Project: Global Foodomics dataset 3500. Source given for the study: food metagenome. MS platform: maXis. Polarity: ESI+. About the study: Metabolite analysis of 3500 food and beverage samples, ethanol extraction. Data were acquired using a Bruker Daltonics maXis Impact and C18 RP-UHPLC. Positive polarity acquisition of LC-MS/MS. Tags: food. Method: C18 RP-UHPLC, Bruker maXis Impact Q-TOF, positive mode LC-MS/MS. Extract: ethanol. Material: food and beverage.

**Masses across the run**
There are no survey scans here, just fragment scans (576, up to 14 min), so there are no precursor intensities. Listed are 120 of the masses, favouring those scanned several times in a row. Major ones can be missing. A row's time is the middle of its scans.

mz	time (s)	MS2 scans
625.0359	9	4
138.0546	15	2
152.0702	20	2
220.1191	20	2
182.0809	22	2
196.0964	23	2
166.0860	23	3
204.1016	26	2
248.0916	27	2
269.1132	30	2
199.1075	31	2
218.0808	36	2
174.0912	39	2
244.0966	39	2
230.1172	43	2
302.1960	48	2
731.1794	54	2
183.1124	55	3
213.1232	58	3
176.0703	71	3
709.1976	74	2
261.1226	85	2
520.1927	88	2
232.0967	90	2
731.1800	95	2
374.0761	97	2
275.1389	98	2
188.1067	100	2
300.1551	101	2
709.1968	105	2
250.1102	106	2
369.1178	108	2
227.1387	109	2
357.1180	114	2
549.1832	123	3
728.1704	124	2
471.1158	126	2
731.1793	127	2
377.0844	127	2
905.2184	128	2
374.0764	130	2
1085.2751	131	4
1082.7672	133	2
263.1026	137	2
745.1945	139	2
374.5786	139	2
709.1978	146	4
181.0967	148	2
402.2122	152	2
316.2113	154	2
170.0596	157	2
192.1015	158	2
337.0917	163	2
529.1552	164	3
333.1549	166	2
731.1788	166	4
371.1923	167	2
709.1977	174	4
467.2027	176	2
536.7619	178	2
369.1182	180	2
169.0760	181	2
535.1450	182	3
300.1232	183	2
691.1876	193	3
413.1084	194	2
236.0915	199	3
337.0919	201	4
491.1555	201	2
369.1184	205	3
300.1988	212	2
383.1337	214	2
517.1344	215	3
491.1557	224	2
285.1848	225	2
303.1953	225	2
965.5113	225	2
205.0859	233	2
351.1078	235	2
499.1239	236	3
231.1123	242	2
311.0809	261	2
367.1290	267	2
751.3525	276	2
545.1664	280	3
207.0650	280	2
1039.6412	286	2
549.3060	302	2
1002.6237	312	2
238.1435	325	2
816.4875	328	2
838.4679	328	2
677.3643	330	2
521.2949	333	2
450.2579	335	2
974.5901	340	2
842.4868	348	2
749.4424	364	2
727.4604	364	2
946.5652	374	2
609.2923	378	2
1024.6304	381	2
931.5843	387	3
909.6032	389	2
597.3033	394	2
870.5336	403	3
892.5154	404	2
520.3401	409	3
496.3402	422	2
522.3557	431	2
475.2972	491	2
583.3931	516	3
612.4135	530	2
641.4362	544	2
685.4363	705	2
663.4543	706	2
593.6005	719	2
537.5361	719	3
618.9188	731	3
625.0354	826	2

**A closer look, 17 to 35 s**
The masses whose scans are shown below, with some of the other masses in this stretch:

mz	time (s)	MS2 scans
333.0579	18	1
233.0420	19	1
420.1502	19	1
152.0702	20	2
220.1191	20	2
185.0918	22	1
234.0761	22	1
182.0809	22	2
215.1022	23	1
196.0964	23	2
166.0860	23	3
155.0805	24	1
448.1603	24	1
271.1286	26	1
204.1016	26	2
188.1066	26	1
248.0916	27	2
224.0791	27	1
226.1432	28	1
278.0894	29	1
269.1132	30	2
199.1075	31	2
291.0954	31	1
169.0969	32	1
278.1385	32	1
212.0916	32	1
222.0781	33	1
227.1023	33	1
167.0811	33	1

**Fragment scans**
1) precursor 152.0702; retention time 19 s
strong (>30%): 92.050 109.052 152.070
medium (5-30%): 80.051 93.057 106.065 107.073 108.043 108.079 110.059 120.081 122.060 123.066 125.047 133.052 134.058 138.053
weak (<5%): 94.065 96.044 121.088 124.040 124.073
The ion is C8H10NO2+. (p = 0.99).
Peak formulas, by exact mass:
  92.050 C6H6N+ (loss of C2H4O2)
  93.057 C6H7N+•
  94.065 C6H8N+ (loss of C2H2O2)
  96.044 C5H6NO+ (loss of C3H4O)
  106.065 C7H8N+ (loss of CH2O2)
  107.073 C7H9N+•
  108.043 C6H6NO+ (loss of C2H4O)
  109.052 C6H7NO+•
  110.059 C6H8NO+ (loss of C2H2O)
  122.060 C7H8NO+ (loss of CH2O)
  125.047 C6H7NO2+•
  133.052 C8H7NO+•
  152.070 precursor

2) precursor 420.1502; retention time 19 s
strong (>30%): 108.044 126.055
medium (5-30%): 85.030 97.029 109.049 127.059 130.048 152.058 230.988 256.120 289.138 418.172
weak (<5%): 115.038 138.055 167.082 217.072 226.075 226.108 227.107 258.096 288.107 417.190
Ion formula probably C17H26NO11+. (p = 0.84).
Peak formulas, by exact mass:
  108.044 C6H6NO+
  126.055 C6H8NO2+
  138.055 C7H8NO2+
  226.108 C11H16NO4+ (loss of C6H10O7)
  258.096 C11H16NO6+ (loss of C6H10O5)
  288.107 C12H18NO7+ (loss of C5H8O4)

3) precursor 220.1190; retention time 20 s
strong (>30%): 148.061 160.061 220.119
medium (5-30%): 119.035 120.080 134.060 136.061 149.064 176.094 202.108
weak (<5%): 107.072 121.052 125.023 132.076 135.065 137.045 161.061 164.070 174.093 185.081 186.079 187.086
The ion is C10H14N5O+. (p = 1.00). Class: Imidazopyrimidines.
Peak formulas, by exact mass:
  119.035 C5H3N4+ (loss of C5H11NO)
  120.080 C8H10N+ (loss of C2H4N4O)
  134.060 C8H8NO+ (loss of C2H6N4)
  136.061 C5H6N5+ (loss of C5H8O)
  148.061 C6H6N5+ (loss of C4H8O)
  160.061 C7H6N5+ (loss of C3H8O)
  176.094 C8H10N5+ (loss of C2H4O)
  202.108 C10H12N5+ (loss of H2O)
  220.119 precursor

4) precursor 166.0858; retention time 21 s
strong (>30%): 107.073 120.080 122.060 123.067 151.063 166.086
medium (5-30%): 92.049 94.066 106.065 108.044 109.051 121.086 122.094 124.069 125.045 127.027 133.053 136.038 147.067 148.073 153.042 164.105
Likely formula C9H11NO2 ([M+H]+, ion C9H12NO2+). (p = 0.77).
Peak formulas, by exact mass:
  92.049 C6H6N+ (loss of C3H6O2)
  94.066 C6H8N+ (loss of C3H4O2)
  106.065 C7H8N+ (loss of C2H4O2)
  107.073 C7H9N+•
  108.044 C6H6NO+ (loss of C3H6O)
  120.080 C8H10N+ (loss of CH2O2)
  122.060 C7H8NO+ (loss of C2H4O)
  123.067 C7H9NO+•
  136.038 C7H6NO2+ (loss of C2H6)
  151.063 C8H9NO2+•
  166.086 precursor

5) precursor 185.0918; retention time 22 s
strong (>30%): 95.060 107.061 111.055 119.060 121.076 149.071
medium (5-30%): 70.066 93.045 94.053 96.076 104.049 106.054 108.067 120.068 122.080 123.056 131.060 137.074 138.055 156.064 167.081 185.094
Likely formula C8H12N2O3 ([M+H]+, ion C8H13N2O3+). (p = 0.99). Class: Diazines.
Peak formulas, by exact mass:
  93.045 C5H5N2+ (loss of C3H8O3)
  94.053 C5H6N2+•
  95.060 C5H7N2+ (loss of C3H6O3)
  104.049 C7H6N+
  107.061 C6H7N2+ (loss of C2H6O3)
  111.055 C5H7N2O+ (loss of C3H6O2)
  119.060 C7H7N2+
  121.076 C7H9N2+ (loss of CH2O2 + H2O)
  131.060 C8H7N2+ (loss of 3 H2O)
  138.055 C7H8NO2+ (loss of CH5NO)
  149.071 C8H9N2O+ (loss of 2 H2O)
  156.064 C7H10NO3+ (loss of CH3N)
  167.081 C8H11N2O2+ (loss of H2O)
Possible structures for C8H12N2O3 [M+H]+ (probability):
  4-pyrazin-2-ylbutane-1,2,3-triol, OCC(O)C(O)Cc1cnccn1 (49%)
  3-[3-(hydroxymethyl)pyrazin-2-yl]propane-1,2-diol, OCc1nccnc1CC(O)CO (4%)
  not listed (47%)

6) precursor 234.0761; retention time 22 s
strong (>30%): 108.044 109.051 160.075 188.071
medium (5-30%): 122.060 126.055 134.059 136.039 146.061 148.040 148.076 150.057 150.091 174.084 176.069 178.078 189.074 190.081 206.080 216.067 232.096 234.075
The ion is C12H12NO4+. (p = 0.99).
Peak formulas, by exact mass:
  108.044 C6H6NO+ (loss of C6H6O3)
  109.051 C6H7NO+•
  122.060 C7H8NO+ (loss of C5H4O3)
  126.055 C6H8NO2+ (loss of C6H4O2)
  134.059 C8H8NO+ (loss of C4H4O3)
  136.039 C7H6NO2+ (loss of C5H6O2)
  148.076 C9H10NO+ (loss of C3H2O3)
  150.091 C9H12NO+ (loss of C3O3)
  160.075 C10H10NO+ (loss of C2H2O3)
  188.071 C11H10NO2+ (loss of CH2O2)
  206.080 C11H12NO3+ (loss of CO)
  234.075 precursor

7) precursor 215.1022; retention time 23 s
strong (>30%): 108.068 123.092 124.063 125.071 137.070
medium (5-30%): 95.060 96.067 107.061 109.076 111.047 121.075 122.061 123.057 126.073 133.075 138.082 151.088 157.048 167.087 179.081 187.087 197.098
Likely formula C9H14N2O4 ([M+H]+, ion C9H15N2O4+). (p = 0.96). Class: Diazines.
Peak formulas, by exact mass:
  95.060 C5H7N2+ (loss of C4H8O4)
  107.061 C6H7N2+ (loss of C3H8O4)
  108.068 C6H8N2+•
  109.076 C6H9N2+ (loss of C3H6O4)
  121.075 C7H9N2+ (loss of C2H6O4)
  123.092 C7H11N2+ (loss of C2H4O4)
  124.063 C6H8N2O+•
  125.071 C6H9N2O+ (loss of C3H6O3)
  137.070 C7H9N2O+ (loss of C2H6O3)
  179.081 C9H11N2O2+ (loss of 2 H2O)
Possible structures for C9H14N2O4 [M+H]+ (probability):
  1-(6-methylpyrazin-2-yl)butane-1,2,3,4-tetrol, Cc1cncc(C(O)C(O)C(O)CO)n1 (20%)
  1-(5-methylpyrazin-2-yl)butane-1,2,3,4-tetrol, Cc1cnc(C(O)C(O)C(O)CO)cn1 (11%)
  not listed (69%)

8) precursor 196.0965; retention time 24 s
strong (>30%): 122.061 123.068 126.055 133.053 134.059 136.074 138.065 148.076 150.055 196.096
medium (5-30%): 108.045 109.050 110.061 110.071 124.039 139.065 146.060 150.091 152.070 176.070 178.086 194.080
Ion formula probably C10H14NO3+. (p = 0.50).
Peak formulas, by exact mass:
  108.045 C6H6NO+ (loss of C4H8O2)
  123.068 C7H9NO+•
  124.039 C6H6NO2+ (loss of C4H8O)
  126.055 C6H8NO2+ (loss of C4H6O)
  133.053 C8H7NO+•
  136.074 C8H10NO+ (loss of C2H4O2)
  146.060 C9H8NO+
  148.076 C9H10NO+ (loss of CH4O2)
  150.055 C8H8NO2+ (loss of C2H6O)
  150.091 C9H12NO+ (loss of CH2O2)
  152.070 C8H10NO2+ (loss of C2H4O)
  178.086 C10H12NO2+ (loss of H2O)
  196.096 precursor

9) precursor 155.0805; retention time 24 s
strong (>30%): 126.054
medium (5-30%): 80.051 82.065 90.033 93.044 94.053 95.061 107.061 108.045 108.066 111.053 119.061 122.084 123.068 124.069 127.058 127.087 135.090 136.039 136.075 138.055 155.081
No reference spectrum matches. No formula scored well. Small ions: 138.055 C7H8NO2+, 127.087 C6H11N2O+, 108.066 C3H10NO3+, 93.044 C5H5N2+, 82.065 C5H8N+.

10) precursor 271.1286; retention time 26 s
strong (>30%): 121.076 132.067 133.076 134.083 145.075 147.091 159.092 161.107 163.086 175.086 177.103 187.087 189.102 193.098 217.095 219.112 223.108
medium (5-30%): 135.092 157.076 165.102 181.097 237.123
Likely formula C12H18N2O5 ([M+H]+, ion C12H19N2O5+). (p = 0.93).
Peak formulas, by exact mass:
  121.076 C7H9N2+ (loss of C5H10O5)
  132.067 C8H8N2+•
  133.076 C8H9N2+ (loss of C4H10O5)
  134.083 C8H10N2+•
  135.092 C8H11N2+ (loss of C4H8O5)
  145.075 C9H9N2+
  147.091 C9H11N2+ (loss of C3H8O5)
  157.076 C10H9N2+
  159.092 C10H11N2+
  161.107 C10H13N2+ (loss of C2H6O5)
  163.086 C9H11N2O+ (loss of C3H8O4)
  165.102 C9H13N2O+ (loss of C3H6O4)
  175.086 C10H11N2O+
  177.103 C10H13N2O+ (loss of C2H6O4)
  181.097 C9H13N2O2+ (loss of C3H6O3)
  187.087 C11H11N2O+
  189.102 C11H13N2O+
  223.108 C11H15N2O3+ (loss of CH4O2)
Possible structures (probability):
  OCC(O)C=Cc1cnc(CC(O)C(O)CO)cn1 as [M+H]+ (43%)
  4-[6-(2,3,4-trihydroxybutyl)pyrazin-2-yl]butane-1,2,3-triol, OCC(O)C(O)Cc1cncc(CC(O)C(O)CO)n1 as [M+H-H2O]+ (6%)
  not listed (51%)

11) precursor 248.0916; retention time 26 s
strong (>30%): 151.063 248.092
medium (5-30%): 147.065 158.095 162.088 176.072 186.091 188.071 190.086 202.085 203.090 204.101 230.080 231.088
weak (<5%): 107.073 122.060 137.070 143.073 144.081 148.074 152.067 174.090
Likely formula C13H13NO4 ([M+H]+, ion C13H14NO4+). (p = 0.83).
Peak formulas, by exact mass:
  107.073 C7H9N+•
  122.060 C7H8NO+ (loss of C6H6O3)
  143.073 C10H9N+•
  144.081 C10H10N+ (loss of C3H4O4)
  151.063 C8H9NO2+•
  158.095 C11H12N+ (loss of C2H2O4)
  186.091 C12H12NO+ (loss of CH2O3)
  188.071 C11H10NO2+ (loss of C2H4O2)
  190.086 C11H12NO2+ (loss of C2H2O2)
  202.085 C12H12NO2+ (loss of CH2O2)
  204.101 C12H14NO2+ (loss of CO2)
  230.080 C13H12NO3+ (loss of H2O)
  231.088 C13H13NO3+•
  248.092 precursor

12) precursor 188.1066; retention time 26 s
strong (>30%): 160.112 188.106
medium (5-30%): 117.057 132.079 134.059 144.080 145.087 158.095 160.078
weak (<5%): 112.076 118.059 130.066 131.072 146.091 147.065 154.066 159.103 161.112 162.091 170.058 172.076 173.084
Ion formula probably C12H14NO+. (p = 0.81).
Peak formulas, by exact mass:
  112.076 C6H10NO+ (loss of C6H4)
  117.057 C8H7N+•
  130.066 C9H8N+ (loss of C3H6O)
  134.059 C8H8NO+ (loss of C4H6)
  144.080 C10H10N+ (loss of C2H4O)
  160.112 C11H14N+ (loss of CO)
  162.091 C10H12NO+ (loss of C2H2)
  172.076 C11H10NO+ (loss of CH4)
  188.106 precursor

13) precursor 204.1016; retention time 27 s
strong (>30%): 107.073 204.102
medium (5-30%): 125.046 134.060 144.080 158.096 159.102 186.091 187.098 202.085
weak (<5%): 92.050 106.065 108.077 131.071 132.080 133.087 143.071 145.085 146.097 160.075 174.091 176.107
The ion is C12H14NO2+. (p = 0.99).
Peak formulas, by exact mass:
  92.050 C6H6N+ (loss of C6H8O2)
  106.065 C7H8N+ (loss of C5H6O2)
  107.073 C7H9N+•
  132.080 C9H10N+ (loss of C3H4O2)
  134.060 C8H8NO+ (loss of C4H6O)
  144.080 C10H10N+ (loss of C2H4O2)
  146.097 C10H12N+ (loss of C2H2O2)
  158.096 C11H12N+ (loss of CH2O2)
  160.075 C10H10NO+ (loss of C2H4O)
  174.091 C11H12NO+ (loss of CH2O)
  176.107 C11H14NO+ (loss of CO)
  186.091 C12H12NO+ (loss of H2O)
  187.098 C12H13NO+•
  204.102 precursor

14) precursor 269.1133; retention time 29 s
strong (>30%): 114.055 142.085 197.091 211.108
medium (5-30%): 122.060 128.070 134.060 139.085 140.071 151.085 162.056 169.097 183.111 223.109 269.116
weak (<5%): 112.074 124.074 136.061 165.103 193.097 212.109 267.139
Ion formula probably C12H17N2O5+. (p = 0.69).
Peak formulas, by exact mass:
  114.055 C5H8NO2+ (loss of C7H9NO3)
  122.060 C7H8NO+ (loss of C5H9NO4)
  128.070 C6H10NO2+ (loss of C6H7NO3)
  134.060 C8H8NO+ (loss of C4H9NO4)
  140.071 C7H10NO2+ (loss of C5H7NO3)
  142.085 C7H12NO2+ (loss of C5H5NO3)
  165.103 C9H13N2O+ (loss of C3H4O4)
  169.097 C8H13N2O2+ (loss of C4H4O3)
  197.091 C9H13N2O3+ (loss of C3H4O2)
  211.108 C10H15N2O3+ (loss of C2H2O2)
  269.116 precursor

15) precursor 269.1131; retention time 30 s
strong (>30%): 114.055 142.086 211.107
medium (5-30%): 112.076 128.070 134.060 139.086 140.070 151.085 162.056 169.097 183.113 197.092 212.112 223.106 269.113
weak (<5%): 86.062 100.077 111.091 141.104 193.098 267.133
Ion formula probably C12H17N2O5+. (p = 0.69).
Peak formulas, by exact mass:
  111.091 C6H11N2+ (loss of C6H6O5)
  112.076 C6H10NO+ (loss of C6H7NO4)
  114.055 C5H8NO2+ (loss of C7H9NO3)
  128.070 C6H10NO2+ (loss of C6H7NO3)
  134.060 C8H8NO+ (loss of C4H9NO4)
  139.086 C7H11N2O+ (loss of C5H6O4)
  140.070 C7H10NO2+ (loss of C5H7NO3)
  142.086 C7H12NO2+ (loss of C5H5NO3)
  169.097 C8H13N2O2+ (loss of C4H4O3)
  183.113 C9H15N2O2+ (loss of C3H2O3)
  197.092 C9H13N2O3+ (loss of C3H4O2)
  211.107 C10H15N2O3+ (loss of C2H2O2)
  223.106 C11H15N2O3+ (loss of CH2O2)
  269.113 precursor

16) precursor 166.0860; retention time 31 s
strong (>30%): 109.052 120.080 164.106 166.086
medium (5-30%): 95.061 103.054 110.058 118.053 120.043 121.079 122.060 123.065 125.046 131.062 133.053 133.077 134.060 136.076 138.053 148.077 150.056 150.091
Likely formula C9H11NO2 ([M+H]+, ion C9H12NO2+). (p = 0.81).
Peak formulas, by exact mass:
  103.054 C8H7+ (loss of CH5NO2)
  109.052 C6H7NO+•
  120.080 C8H10N+ (loss of CH2O2)
  122.060 C7H8NO+ (loss of C2H4O)
  134.060 C8H8NO+ (loss of CH4O)
  136.076 C8H10NO+ (loss of CH2O)
  150.056 C8H8NO2+ (loss of CH4)
  166.086 precursor

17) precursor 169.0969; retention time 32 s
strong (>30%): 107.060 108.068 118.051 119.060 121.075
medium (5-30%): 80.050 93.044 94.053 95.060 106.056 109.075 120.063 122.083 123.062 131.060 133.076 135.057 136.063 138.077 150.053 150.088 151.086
The ion is C8H13N2O2+. (p = 1.00). Class: Diazines.
Peak formulas, by exact mass:
  80.050 C5H6N+ (loss of C3H7NO2)
  93.044 C5H5N2+ (loss of C3H8O2)
  94.053 C5H6N2+•
  95.060 C5H7N2+ (loss of C3H6O2)
  107.060 C6H7N2+ (loss of C2H6O2)
  108.068 C6H8N2+•
  109.075 C6H9N2+ (loss of C2H4O2)
  118.051 C7H6N2+•
  119.060 C7H7N2+
  121.075 C7H9N2+ (loss of CH4O2)
  122.083 C7H10N2+•
  133.076 C8H9N2+ (loss of 2 H2O)
  151.086 C8H11N2O+ (loss of H2O)

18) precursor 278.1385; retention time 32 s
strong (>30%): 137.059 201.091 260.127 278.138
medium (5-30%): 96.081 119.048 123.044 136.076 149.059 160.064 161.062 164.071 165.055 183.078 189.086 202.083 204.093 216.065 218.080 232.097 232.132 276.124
Likely formula C15H19NO4 ([M+H]+, ion C15H20NO4+). (p = 0.75).
Peak formulas, by exact mass:
  96.081 C6H10N+ (loss of C9H10O4)
  123.044 C7H7O2+ (loss of C8H13NO2)
  136.076 C8H10NO+ (loss of C7H10O3)
  137.059 C8H9O2+ (loss of C7H11NO2)
  149.059 C9H9O2+ (loss of C6H11NO2)
  164.071 C9H10NO2+ (loss of C6H10O2)
  201.091 C13H13O2+ (loss of C2H7NO2)
  216.065 C12H10NO3+
  218.080 C12H12NO3+ (loss of C3H8O)
  232.097 C13H14NO3+ (loss of C2H6O)
  260.127 C15H18NO3+ (loss of H2O)
  278.138 precursor

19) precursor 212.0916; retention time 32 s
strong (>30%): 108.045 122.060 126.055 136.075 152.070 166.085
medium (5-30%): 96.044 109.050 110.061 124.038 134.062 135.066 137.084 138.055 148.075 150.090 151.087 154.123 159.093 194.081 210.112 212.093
Likely formula C10H13NO4 ([M+H]+, ion C10H14NO4+). (p = 0.78).
Peak formulas, by exact mass:
  96.044 C5H6NO+ (loss of C5H8O3)
  108.045 C6H6NO+ (loss of C4H8O3)
  110.061 C6H8NO+ (loss of C4H6O3)
  122.060 C7H8NO+ (loss of C3H6O3)
  124.038 C6H6NO2+ (loss of C4H8O2)
  126.055 C6H8NO2+ (loss of C4H6O2)
  136.075 C8H10NO+ (loss of C2H4O3)
  138.055 C7H8NO2+ (loss of C3H6O2)
  148.075 C9H10NO+ (loss of CH2O2 + H2O)
  152.070 C8H10NO2+ (loss of C2H4O2)
  194.081 C10H12NO3+ (loss of H2O)
  212.093 precursor

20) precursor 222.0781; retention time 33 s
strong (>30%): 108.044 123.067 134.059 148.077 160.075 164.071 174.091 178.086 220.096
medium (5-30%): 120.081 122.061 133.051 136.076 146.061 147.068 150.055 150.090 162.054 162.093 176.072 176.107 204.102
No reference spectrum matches. No formula scored well. Losses from the precursor: CH2O2 to 176.072, C2H2O3 to 148.077. Small ions: 136.076 C8H10NO+, 120.081 C8H10N+. Often a marker: 136.076 (tyrosine immonium), 120.081 (phenylalanine immonium); isomers are possible.

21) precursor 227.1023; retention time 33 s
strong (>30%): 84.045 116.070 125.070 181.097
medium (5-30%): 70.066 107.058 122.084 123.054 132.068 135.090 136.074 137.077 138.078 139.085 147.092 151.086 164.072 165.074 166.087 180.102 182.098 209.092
Likely formula C10H14N2O4 ([M+H]+, ion C10H15N2O4+). (p = 0.96). Class: Carboxylic acids and derivatives.
Peak formulas, by exact mass:
  70.066 C4H8N+ (loss of C6H7NO4)
  84.045 C4H6NO+ (loss of C6H9NO3)
  116.070 C5H10NO2+ (loss of C5H5NO2)
  122.084 C7H10N2+•
  125.070 C6H9N2O+ (loss of C4H6O3)
  138.078 C7H10N2O+•
  147.092 C9H11N2+ (loss of CH4O4)
  151.086 C8H11N2O+ (loss of C2H4O3)
  166.087 C9H12NO2+ (loss of CH3NO2)
  181.097 C9H13N2O2+ (loss of CH2O2)
  209.092 C10H13N2O3+ (loss of H2O)

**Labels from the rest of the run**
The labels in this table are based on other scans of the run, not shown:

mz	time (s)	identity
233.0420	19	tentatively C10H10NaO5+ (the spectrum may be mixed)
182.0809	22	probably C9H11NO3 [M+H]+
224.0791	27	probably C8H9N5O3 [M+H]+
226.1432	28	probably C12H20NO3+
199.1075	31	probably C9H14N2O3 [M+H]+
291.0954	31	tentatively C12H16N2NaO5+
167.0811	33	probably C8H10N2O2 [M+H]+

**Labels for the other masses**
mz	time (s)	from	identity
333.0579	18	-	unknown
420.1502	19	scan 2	tentatively C17H26NO11+
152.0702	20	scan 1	C8H10NO2+
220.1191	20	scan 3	C10H14N5O+
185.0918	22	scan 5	probably C8H12N2O3 [M+H]+
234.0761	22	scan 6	C12H12NO4+
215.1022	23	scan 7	probably C9H14N2O4 [M+H]+
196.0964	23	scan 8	tentatively C10H14NO3+
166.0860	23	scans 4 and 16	probably C9H11NO2 [M+H]+
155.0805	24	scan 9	unknown
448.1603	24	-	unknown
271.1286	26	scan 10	probably C12H18N2O5 [M+H]+
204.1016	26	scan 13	C12H14NO2+
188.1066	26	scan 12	tentatively C12H14NO+
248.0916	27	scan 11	probably C13H13NO4 [M+H]+
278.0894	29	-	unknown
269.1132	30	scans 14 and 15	tentatively C12H17N2O5+
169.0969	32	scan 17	C8H13N2O2+
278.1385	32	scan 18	probably C15H19NO4 [M+H]+
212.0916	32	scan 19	probably C10H13NO4 [M+H]+
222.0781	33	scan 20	unknown
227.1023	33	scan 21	probably C10H14N2O4 [M+H]+